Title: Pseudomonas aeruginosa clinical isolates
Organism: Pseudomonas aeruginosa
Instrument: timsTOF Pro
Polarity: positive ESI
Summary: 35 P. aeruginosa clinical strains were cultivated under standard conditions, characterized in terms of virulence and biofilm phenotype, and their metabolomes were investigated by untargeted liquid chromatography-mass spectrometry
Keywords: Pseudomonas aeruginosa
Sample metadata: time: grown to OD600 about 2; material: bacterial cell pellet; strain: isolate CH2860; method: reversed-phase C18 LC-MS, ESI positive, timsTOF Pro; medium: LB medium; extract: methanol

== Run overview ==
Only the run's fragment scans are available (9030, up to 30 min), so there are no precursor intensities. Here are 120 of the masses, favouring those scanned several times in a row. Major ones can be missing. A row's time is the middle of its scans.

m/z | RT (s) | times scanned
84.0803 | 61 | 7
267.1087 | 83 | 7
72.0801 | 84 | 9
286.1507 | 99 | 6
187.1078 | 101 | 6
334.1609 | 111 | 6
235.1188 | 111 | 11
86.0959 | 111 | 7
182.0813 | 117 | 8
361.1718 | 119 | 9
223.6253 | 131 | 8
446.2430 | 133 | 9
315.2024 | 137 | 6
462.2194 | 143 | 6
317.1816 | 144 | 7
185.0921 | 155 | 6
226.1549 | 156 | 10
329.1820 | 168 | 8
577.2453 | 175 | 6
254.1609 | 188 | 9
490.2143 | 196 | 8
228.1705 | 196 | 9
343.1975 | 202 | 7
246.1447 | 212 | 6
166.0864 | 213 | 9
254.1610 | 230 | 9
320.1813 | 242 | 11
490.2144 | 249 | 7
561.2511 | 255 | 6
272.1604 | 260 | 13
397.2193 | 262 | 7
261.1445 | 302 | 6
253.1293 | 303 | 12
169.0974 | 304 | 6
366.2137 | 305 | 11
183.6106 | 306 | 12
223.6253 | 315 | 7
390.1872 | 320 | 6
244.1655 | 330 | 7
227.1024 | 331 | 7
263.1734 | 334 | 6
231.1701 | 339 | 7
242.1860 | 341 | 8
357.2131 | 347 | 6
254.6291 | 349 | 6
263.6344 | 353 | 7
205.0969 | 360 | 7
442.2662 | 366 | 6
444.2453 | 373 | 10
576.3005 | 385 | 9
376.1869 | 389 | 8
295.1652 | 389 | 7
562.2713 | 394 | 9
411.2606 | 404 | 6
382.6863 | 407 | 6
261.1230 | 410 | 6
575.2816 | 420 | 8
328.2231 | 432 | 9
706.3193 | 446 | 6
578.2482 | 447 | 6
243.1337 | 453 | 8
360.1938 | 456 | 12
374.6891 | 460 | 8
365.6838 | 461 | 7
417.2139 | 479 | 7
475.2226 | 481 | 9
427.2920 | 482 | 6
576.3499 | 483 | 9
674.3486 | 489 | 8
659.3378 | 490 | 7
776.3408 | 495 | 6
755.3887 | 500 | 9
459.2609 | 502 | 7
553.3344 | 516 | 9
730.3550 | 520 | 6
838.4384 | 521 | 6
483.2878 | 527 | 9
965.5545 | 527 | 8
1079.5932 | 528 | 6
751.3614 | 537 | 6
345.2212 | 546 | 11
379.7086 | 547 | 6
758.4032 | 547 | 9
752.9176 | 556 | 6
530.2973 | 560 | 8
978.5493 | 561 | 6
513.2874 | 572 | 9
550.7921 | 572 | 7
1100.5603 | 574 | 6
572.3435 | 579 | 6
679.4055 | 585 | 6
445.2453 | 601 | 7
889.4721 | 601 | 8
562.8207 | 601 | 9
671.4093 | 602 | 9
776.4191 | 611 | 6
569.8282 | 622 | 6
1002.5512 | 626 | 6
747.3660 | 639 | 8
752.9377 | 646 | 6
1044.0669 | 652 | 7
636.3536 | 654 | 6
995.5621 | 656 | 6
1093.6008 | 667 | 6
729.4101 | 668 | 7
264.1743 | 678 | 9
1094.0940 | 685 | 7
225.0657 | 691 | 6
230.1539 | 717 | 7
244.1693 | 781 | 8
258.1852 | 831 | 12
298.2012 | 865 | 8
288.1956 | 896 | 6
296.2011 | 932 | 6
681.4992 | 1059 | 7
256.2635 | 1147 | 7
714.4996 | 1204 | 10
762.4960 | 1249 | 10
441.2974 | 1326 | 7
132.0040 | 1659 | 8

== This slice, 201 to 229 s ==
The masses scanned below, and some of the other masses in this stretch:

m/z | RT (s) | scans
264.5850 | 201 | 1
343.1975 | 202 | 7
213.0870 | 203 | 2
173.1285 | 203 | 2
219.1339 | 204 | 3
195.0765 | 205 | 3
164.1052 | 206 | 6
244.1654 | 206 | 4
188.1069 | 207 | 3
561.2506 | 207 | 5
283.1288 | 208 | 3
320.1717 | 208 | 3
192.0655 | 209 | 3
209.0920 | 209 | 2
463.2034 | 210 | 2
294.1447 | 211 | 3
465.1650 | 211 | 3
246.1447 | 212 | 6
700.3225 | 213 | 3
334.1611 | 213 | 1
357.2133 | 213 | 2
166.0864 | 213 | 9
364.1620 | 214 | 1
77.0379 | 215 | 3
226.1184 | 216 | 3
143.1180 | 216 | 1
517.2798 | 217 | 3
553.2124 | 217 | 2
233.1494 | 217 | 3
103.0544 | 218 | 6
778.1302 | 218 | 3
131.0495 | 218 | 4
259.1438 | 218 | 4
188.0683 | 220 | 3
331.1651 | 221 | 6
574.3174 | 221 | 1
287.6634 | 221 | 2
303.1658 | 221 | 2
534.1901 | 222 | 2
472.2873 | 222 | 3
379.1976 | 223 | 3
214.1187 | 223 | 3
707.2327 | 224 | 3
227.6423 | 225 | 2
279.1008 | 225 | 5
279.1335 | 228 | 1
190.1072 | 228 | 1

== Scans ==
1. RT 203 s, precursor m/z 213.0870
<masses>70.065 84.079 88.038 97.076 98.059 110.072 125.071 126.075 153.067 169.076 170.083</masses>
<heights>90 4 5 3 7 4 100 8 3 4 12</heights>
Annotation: C9H13N2O4+; most likely C9H12N2O4 as [M+H]+. No structure assigned. (p = 0.95).
Assigned peaks: 70.065 C4H8N+; 98.059 C5H8NO+; 125.071 C6H9N2O+

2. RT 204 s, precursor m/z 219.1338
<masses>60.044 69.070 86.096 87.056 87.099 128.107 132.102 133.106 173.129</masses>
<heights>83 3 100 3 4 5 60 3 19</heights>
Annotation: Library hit: Serylleucine; C9H18N2O4; [M+H]+; CC(C)CC(NC(=O)C(N)CO)C(=O)O. A positional isomer or stereoisomer could give the same spectrum.
Assigned peaks: 60.044 C2H6NO+; 86.096 C5H12N+; 87.056 C3H7N2O+; 128.107 C7H14NO+; 132.102 C6H14NO2+; 173.129 C8H17N2O2+

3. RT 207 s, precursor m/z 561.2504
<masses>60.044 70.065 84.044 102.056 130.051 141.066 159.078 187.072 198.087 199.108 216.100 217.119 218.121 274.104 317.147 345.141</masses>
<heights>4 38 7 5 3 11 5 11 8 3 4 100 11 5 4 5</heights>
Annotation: C22H37N6O11+; most likely C22H36N6O11 as [M+H]+. No structure assigned. (p = 0.99). Class: Polypeptides.
Assigned peaks: 70.065 C4H8N+; 84.044 C4H6NO+; 102.056 C4H8NO2+; 141.066 C6H9N2O2+; 187.072 C7H11N2O4+; 198.087 C8H12N3O3+; 217.119 C9H17N2O4+; 274.104 C10H16N3O6+; 317.147 C12H21N4O6+

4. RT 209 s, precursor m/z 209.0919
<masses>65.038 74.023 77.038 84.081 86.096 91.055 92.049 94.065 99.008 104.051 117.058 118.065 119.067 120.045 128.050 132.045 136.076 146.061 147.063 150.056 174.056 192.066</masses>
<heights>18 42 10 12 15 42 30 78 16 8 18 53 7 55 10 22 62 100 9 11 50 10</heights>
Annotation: Level 2: Kynurenine | C10H12N2O3 | [M+H]+ | Nc1ccccc1C(=O)CC(N)C(=O)O.
Assigned peaks: 74.023 C2H4NO2+; 77.038 C6H5+ phenyl; 91.055 C7H7+; 92.049 C6H6N+ (piece *c1ccccc1N); 94.065 C6H8N+ (piece *c1ccccc1N); 99.008 C4H3O3+; 117.058 C8H7N+•; 118.065 C8H8N+; 120.045 C7H6NO+ (piece *C(=O)c1ccccc1N); 128.050 C9H6N+; 132.045 C8H6NO+; 136.076 C8H10NO+ (piece *CC(=O)c1ccccc1N); 146.061 C9H8NO+; 150.056 C8H8NO2+; 174.056 C10H8NO2+; 192.066 C10H10NO3+

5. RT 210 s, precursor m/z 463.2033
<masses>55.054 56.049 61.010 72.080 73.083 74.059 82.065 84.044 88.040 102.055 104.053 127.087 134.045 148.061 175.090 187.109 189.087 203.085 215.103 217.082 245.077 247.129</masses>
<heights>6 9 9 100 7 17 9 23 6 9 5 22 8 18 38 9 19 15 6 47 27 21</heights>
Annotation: C18H31N4O10+; most likely C18H30N4O10 as [M+H]+. No structure assigned. (p = 0.94). Class: Polypeptides.
Assigned peaks: 55.054 C4H7+; 56.049 C3H6N+; 72.080 C4H10N+; 74.059 C3H8NO+; 82.065 C5H8N+; 84.044 C4H6NO+; 88.040 C3H6NO2+; 102.055 C4H8NO2+; 127.087 C6H11N2O+; 134.045 C4H8NO4+; 148.061 C5H10NO4+; 189.087 C7H13N2O4+; 203.085 C16H11+; 215.103 C9H15N2O4+; 217.082 C8H13N2O5+; 245.077 C9H13N2O6+; 247.129 C10H19N2O5+

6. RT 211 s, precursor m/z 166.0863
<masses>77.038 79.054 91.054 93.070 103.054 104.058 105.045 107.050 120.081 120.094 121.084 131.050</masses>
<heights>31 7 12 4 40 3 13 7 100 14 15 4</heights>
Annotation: Putatively Phenylalanine (C9H11NO2, [M+H]+): C(c1ccccc1)C(N)C(=O)O.
Assigned peaks: 77.038 C6H5+ phenyl; 79.054 C6H7+ (piece *c1ccccc1); 91.054 C7H7+ benzyl/tropylium; 93.070 C7H9+ (piece *Cc1ccccc1); 103.054 C8H7+; 107.050 C7H7O+; 120.081 C8H10N+ phenylalanine immonium

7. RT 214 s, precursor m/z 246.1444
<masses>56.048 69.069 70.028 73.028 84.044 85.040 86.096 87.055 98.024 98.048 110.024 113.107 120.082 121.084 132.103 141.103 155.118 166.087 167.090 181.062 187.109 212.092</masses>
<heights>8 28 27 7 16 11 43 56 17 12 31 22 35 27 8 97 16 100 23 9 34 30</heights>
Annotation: C10H20N3O4+; most likely C10H19N3O4 as [M+H]+. No structure assigned. (p = 0.99).
Assigned peaks: 69.069 C5H9+; 70.028 C3H4NO+; 73.028 C3H5O2+; 84.044 C4H6NO+; 85.040 C3H5N2O+; 86.096 C5H12N+; 87.055 C3H7N2O+; 98.024 C4H4NO2+; 110.024 C5H4NO2+; 113.107 C6H13N2+; 120.082 C8H10N+; 132.103 C6H14NO2+; 141.103 C7H13N2O+; 155.118 C8H15N2O+; 166.087 C9H12NO2+; 187.109 C8H15N2O3+
Possible structures for C10H19N3O4 [M+H]+ (probability): Asparaginyl-Isoleucine, CCC(C)C(NC(=O)C(N)CC(N)=O)C(=O)O: 8%; Asn-Leu, CC(C)CC(NC(=O)C(N)CC(N)=O)C(=O)O: 6%; something else: 86%

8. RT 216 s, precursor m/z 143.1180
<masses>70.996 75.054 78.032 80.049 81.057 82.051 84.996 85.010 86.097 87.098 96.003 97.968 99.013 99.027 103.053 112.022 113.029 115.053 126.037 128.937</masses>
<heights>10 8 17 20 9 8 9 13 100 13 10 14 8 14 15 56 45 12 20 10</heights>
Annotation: Best ion formula, uncertain: C7H15N2O+. Some main peaks are unassigned, so the spectrum may be mixed.

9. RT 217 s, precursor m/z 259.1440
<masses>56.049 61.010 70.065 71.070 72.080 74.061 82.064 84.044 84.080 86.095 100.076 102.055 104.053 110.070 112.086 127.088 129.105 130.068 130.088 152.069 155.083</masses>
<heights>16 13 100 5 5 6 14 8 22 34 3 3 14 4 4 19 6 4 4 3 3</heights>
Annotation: By mass alone: 84.080 C5H10N+, 84.044 C4H6NO+, 74.061 C3H8NO+, 70.065 C4H8N+, 56.049 C3H6N+. Commonly read as 84.080 (lysine or pipecolate immonium), 70.065 (proline immonium), though other structures fit.

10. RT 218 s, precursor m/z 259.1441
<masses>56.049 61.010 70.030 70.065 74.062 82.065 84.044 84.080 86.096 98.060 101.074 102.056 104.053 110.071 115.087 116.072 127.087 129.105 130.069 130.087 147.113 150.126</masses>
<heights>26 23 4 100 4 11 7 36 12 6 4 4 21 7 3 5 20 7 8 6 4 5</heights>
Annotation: Formula candidates: C15H19N2O2+, score 0.62. If right, neutral C15H18N2O2, [M+H]+. Assuming C15H19N2O2+: peaks explained: 130.087 C6H12NO2+, 127.087 C6H11N2O+, 116.072 C5H10NO2+, 102.056 C4H8NO2+, 98.060 C5H8NO+, 86.096 C5H12N+, 84.080 C5H10N+, 84.044 C4H6NO+, 82.065 C5H8N+, 70.065 C4H8N+, 70.030 C3H4NO+, 56.049 C3H6N+.

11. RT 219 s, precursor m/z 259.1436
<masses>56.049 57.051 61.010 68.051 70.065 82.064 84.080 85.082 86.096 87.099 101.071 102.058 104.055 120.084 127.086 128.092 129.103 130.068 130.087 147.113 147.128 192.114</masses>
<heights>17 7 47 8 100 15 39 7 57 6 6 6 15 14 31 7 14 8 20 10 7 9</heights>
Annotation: By mass alone: 130.087 C6H12NO2+, 129.103 C6H13N2O+, 101.071 C4H9N2O+, 86.096 C5H12N+, 84.080 C5H10N+, 82.064 C5H8N+, 70.065 C4H8N+. Commonly read as 86.096 (leucine or isoleucine immonium), 84.080 (lysine or pipecolate immonium), 70.065 (proline immonium), though other structures fit.

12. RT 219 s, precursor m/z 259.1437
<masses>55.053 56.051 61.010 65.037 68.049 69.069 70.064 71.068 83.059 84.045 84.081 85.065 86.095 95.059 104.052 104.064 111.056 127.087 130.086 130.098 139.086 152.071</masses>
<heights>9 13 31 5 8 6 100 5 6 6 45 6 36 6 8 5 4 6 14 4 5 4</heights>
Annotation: By mass alone: 130.086 C6H12NO2+, 127.087 C6H11N2O+, 85.065 C5H9O+, 84.081 C5H10N+, 84.045 C4H6NO+, 70.064 C4H8N+, 68.049 C4H6N+, 55.053 C4H7+. Commonly read as 84.081 (lysine or pipecolate immonium), 70.064 (proline immonium), though other structures fit.

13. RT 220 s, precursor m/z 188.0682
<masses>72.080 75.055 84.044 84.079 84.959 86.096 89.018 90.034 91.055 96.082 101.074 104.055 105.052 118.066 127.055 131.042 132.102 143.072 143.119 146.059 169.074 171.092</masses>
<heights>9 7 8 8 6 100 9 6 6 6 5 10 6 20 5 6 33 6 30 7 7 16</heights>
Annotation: Best ion formula, uncertain: C9H11NNaO2+. This scan alone may not settle the call. Some main peaks are unassigned, so the spectrum may be mixed.

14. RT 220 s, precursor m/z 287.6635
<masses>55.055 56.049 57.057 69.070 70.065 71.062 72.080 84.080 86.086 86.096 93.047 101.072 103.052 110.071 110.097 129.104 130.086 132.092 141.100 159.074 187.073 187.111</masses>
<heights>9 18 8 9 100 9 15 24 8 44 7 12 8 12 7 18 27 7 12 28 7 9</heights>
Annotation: By mass alone: 86.096 C5H12N+, 84.080 C5H10N+, 70.065 C4H8N+, 69.070 C5H9+. Commonly read as 86.096 (leucine or isoleucine immonium), 84.080 (lysine or pipecolate immonium), 70.065 (proline immonium), though other structures fit.

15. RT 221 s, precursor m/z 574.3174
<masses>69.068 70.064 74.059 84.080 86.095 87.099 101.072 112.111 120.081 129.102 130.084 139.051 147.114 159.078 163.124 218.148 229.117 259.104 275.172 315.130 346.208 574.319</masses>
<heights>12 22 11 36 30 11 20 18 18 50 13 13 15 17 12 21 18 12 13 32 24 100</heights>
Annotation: By mass alone: 120.081 C8H10N+, 84.080 C5H10N+. Commonly read as 120.081 (phenylalanine immonium), 84.080 (lysine or pipecolate immonium), though other structures fit.

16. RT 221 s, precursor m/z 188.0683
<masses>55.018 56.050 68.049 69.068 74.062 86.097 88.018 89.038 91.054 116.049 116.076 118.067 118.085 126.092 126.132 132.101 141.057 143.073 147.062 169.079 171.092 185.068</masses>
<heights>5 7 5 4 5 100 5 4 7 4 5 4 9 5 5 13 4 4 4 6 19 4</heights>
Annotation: Best ion formula, uncertain: C9H11NNaO2+. This scan alone may not settle the call. Some main peaks are unassigned, so the spectrum may be mixed.

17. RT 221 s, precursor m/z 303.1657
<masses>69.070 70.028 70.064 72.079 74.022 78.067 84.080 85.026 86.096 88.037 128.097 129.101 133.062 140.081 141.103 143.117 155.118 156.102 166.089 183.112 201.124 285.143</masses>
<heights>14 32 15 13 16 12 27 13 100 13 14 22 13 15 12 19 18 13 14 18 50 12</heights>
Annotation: Best ion formula, uncertain: C12H23N4O5+. This spectrum alone may not be enough to confirm it. (p = 0.65).
Assigned peaks: 69.070 C5H9+; 70.028 C3H4NO+; 86.096 C5H12N+; 141.103 C7H13N2O+; 143.117 C7H15N2O+; 155.118 C8H15N2O+; 156.102 C8H14NO2+; 183.112 C9H15N2O2+; 201.124 C9H17N2O3+
Possible structures for C12H22N4O5 [M+H]+ (probability): Gly-Val-Gln, CC(C)C(NC(=O)CN)C(=O)NC(CCC(N)=O)C(=O)O: 21%; Val-Gly-Gln, CC(C)C(N)C(=O)NCC(=O)NC(CCC(N)=O)C(=O)O: 3%; something else: 76%

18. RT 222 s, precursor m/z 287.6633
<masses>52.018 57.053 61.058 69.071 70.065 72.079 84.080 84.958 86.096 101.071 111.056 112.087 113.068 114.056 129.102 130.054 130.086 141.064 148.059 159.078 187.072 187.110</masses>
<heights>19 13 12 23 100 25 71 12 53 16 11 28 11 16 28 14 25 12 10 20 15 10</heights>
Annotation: By mass alone: 86.096 C5H12N+, 84.080 C5H10N+, 70.065 C4H8N+, 52.018 C3H2N+. Commonly read as 86.096 (leucine or isoleucine immonium), 84.080 (lysine or pipecolate immonium), 70.065 (proline immonium), though other structures fit.

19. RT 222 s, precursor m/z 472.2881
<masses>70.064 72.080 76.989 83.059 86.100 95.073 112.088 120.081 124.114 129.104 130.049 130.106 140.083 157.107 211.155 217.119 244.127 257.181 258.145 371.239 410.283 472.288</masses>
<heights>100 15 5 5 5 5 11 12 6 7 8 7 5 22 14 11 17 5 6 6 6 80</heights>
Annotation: C20H38N7O6+; most likely C20H37N7O6 as [M+H]+. No structure assigned. This scan alone may not settle the call. (p = 0.89).
Assigned peaks: 70.064 C4H8N+; 72.080 C4H10N+; 112.088 C5H10N3+; 120.081 C8H10N+; 211.155 C10H19N4O+; 244.127 C8H16N6O3+•; 371.239 C16H31N6O4+; 472.288 C20H38N7O6+ (precursor)
Possible structures for C20H37N7O6 [M+H]+ (probability): CC(C)C(NC(=O)C(N)CCCNC(=N)N)C(=O)N1CCCC1C(=O)NC(C(=O)O)C(C)O (in silico): 12%; something else: 88%

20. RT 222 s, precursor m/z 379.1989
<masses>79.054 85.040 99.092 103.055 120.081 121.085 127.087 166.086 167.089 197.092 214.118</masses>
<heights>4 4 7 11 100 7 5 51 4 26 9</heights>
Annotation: [M+H]+ of C18H26N4O5; a weak lead is Asn-Val-Phe, CC(C)C(NC(=O)C(N)CC(N)=O)C(=O)NC(Cc1ccccc1)C(=O)O or something close to it. (p = 0.51).
Assigned peaks: 99.092 C5H11N2+; 103.055 C8H7+; 120.081 C8H10N+; 127.087 C6H11N2O+; 166.086 C9H12NO2+; 197.092 C9H13N2O3+; 214.118 C9H16N3O3+
Possible structures for C18H26N4O5 [M+H]+ (probability): Asn-Val-Phe, CC(C)C(NC(=O)C(N)CC(N)=O)C(=O)NC(Cc1ccccc1)C(=O)O: 32%; something else: 68%

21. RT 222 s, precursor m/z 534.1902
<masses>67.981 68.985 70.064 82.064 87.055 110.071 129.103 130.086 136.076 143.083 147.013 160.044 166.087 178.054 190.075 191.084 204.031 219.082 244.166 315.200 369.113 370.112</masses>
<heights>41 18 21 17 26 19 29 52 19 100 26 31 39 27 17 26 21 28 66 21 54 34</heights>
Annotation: By mass alone: 136.076 C8H10NO+, 130.086 C6H12NO2+, 129.103 C6H13N2O+, 110.071 C5H8N3+, 87.055 C3H7N2O+. Commonly read as 136.076 (tyrosine immonium), 110.071 (histidine immonium), though other structures fit.

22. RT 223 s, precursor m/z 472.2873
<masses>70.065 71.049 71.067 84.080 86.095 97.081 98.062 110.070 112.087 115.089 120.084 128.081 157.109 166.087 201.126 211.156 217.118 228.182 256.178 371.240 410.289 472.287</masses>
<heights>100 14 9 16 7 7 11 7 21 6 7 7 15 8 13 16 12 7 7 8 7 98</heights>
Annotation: C20H38N7O6+; most likely C20H37N7O6 as [M+H]+. No structure assigned. This scan alone may not settle the call. (p = 0.88).
Assigned peaks: 70.065 C4H8N+; 71.049 C4H7O+; 84.080 C5H10N+; 110.070 C5H8N3+; 112.087 C5H10N3+; 128.081 C5H10N3O+; 157.109 C6H13N4O+; 166.087 C9H12NO2+; 201.126 C12H15N3+•; 217.118 C9H17N2O4+; 228.182 C10H22N5O+; 256.178 C11H22N5O2+; 371.240 C16H31N6O4+; 410.289 C19H36N7O3+; 472.287 C20H38N7O6+ (precursor)
Possible structures for C20H37N7O6 [M+H]+ (probability): CC(C)C(NC(=O)C(N)CCCNC(=N)N)C(=O)N1CCCC1C(=O)NC(C(=O)O)C(C)O (in silico): 12%; something else: 88%

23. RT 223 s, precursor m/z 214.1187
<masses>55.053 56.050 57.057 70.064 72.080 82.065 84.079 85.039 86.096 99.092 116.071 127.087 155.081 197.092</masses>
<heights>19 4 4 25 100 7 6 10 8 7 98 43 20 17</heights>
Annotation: C9H16N3O3+; most likely C9H15N3O3 as [M+H]+. No structure assigned. (p = 0.86). Class: Carboxylic acids and derivatives.
Assigned peaks: 55.053 C4H7+; 56.050 C3H6N+; 70.064 C4H8N+; 72.080 C4H10N+; 82.065 C5H8N+; 86.096 C5H12N+; 99.092 C5H11N2+; 116.071 C5H10NO2+; 127.087 C6H11N2O+; 155.081 C7H11N2O2+; 197.092 C9H13N2O3+
Possible structures for C9H15N3O3 [M+H]+ (probability): 2-[(2S,5S)-3,6-dioxo-5-propan-2-ylpiperazin-2-yl]acetamide, CC(C)C1NC(=O)C(CC(N)=O)NC1=O (in silico): 12%; something else: 88%

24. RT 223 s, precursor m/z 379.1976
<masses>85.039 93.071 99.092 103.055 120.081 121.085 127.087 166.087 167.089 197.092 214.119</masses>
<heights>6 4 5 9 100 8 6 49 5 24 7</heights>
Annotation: [M+H]+ of C18H26N4O5; a weak lead is Asn-Val-Phe, CC(C)C(NC(=O)C(N)CC(N)=O)C(=O)NC(Cc1ccccc1)C(=O)O or something close to it. (p = 0.51).
Assigned peaks: 85.039 C3H5N2O+; 99.092 C5H11N2+; 103.055 C8H7+; 120.081 C8H10N+; 127.087 C6H11N2O+; 166.087 C9H12NO2+; 197.092 C9H13N2O3+; 214.119 C9H16N3O3+
Possible structures for C18H26N4O5 [M+H]+ (probability): Asn-Val-Phe, CC(C)C(NC(=O)C(N)CC(N)=O)C(=O)NC(Cc1ccccc1)C(=O)O: 32%; something else: 68%

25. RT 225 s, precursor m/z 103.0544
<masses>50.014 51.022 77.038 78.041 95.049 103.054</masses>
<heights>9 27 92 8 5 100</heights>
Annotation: Ion formula C8H7+; adduct and structure open. This scan alone may not settle the call. (p = 0.98).
Assigned peaks: 50.014 C4H2+•; 51.022 C4H3+; 77.038 C6H5+; 103.054 C8H7+ (precursor)

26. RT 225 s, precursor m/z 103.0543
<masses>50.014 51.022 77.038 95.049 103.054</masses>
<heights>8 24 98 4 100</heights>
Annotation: Ion formula C8H7+; adduct and structure open. This scan alone may not settle the call. (p = 0.98).
Assigned peaks: 51.022 C4H3+; 77.038 C6H5+; 103.054 C8H7+ (precursor)

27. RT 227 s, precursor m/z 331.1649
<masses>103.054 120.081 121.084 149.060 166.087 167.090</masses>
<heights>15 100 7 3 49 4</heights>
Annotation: Ion formula C18H23N2O4+; adduct and structure open. (p = 1.00). Class: Carboxylic acids and derivatives.
Assigned peaks: 103.054 C8H7+; 120.081 C8H10N+; 166.087 C9H12NO2+

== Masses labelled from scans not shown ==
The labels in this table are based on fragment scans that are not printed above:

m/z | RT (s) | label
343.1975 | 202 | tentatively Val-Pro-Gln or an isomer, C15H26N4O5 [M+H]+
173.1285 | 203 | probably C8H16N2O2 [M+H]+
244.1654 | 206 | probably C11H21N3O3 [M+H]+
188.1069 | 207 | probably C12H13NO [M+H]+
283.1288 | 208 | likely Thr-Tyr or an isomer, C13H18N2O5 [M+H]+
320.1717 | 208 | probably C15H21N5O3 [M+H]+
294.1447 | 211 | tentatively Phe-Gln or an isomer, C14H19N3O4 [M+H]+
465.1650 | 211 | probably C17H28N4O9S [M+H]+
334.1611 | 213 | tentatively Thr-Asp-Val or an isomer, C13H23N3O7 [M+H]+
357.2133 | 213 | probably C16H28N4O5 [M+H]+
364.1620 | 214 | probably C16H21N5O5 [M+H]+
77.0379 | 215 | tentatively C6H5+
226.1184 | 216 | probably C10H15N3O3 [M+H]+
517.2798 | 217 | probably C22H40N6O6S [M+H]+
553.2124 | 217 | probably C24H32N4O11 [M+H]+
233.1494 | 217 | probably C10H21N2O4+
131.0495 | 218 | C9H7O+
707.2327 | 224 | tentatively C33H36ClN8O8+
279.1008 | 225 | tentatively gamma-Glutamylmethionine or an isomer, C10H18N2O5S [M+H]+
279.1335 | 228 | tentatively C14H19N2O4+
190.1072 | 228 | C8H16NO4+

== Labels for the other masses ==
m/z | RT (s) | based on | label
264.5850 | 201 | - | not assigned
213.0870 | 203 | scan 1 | probably C9H12N2O4 [M+H]+
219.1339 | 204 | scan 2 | putatively Serylleucine or an isomer, C9H18N2O4 [M+H]+
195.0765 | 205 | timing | probably [M+H-H2O]+ of the molecule that gives 213.0870 (C9H12N2O4)
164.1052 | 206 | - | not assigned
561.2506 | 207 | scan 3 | probably C22H36N6O11 [M+H]+
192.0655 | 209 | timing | probably [M+H-NH3]+ of the molecule that gives 209.0920 (putatively Kynurenine)
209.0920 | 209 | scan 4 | putatively Kynurenine, C10H12N2O3 [M+H]+
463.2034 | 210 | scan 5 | probably C18H30N4O10 [M+H]+
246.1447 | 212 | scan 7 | probably C10H19N3O4 [M+H]+
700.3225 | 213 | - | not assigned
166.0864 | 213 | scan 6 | putatively Phenylalanine, C9H11NO2 [M+H]+
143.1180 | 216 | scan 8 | tentatively C7H15N2O+ (the spectrum may be mixed)
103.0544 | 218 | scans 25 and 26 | probably C8H7+
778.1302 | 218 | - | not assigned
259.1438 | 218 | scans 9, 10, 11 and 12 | not assigned
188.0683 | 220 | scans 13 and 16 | tentatively C9H11NNaO2+ (the spectrum may be mixed)
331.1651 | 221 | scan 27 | C18H23N2O4+
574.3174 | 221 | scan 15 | not assigned
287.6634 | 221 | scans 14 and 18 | not assigned
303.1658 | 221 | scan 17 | tentatively C12H23N4O5+
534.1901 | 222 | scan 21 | not assigned
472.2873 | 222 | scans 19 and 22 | probably C20H37N7O6 [M+H]+
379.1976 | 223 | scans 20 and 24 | tentatively Asn-Val-Phe or an isomer, C18H26N4O5 [M+H]+
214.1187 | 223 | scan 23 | probably C9H15N3O3 [M+H]+
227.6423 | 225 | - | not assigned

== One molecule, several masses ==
- At 203 s, 2 masses probably come from one molecule, C9H12N2O4: 213.0870 [M+H]+ and 195.0765 [M+H-H2O]+.
- At 209 s, 2 masses probably come from one molecule, putatively Kynurenine (C10H12N2O3): 209.0920 [M+H]+ and 192.0655 [M+H-NH3]+.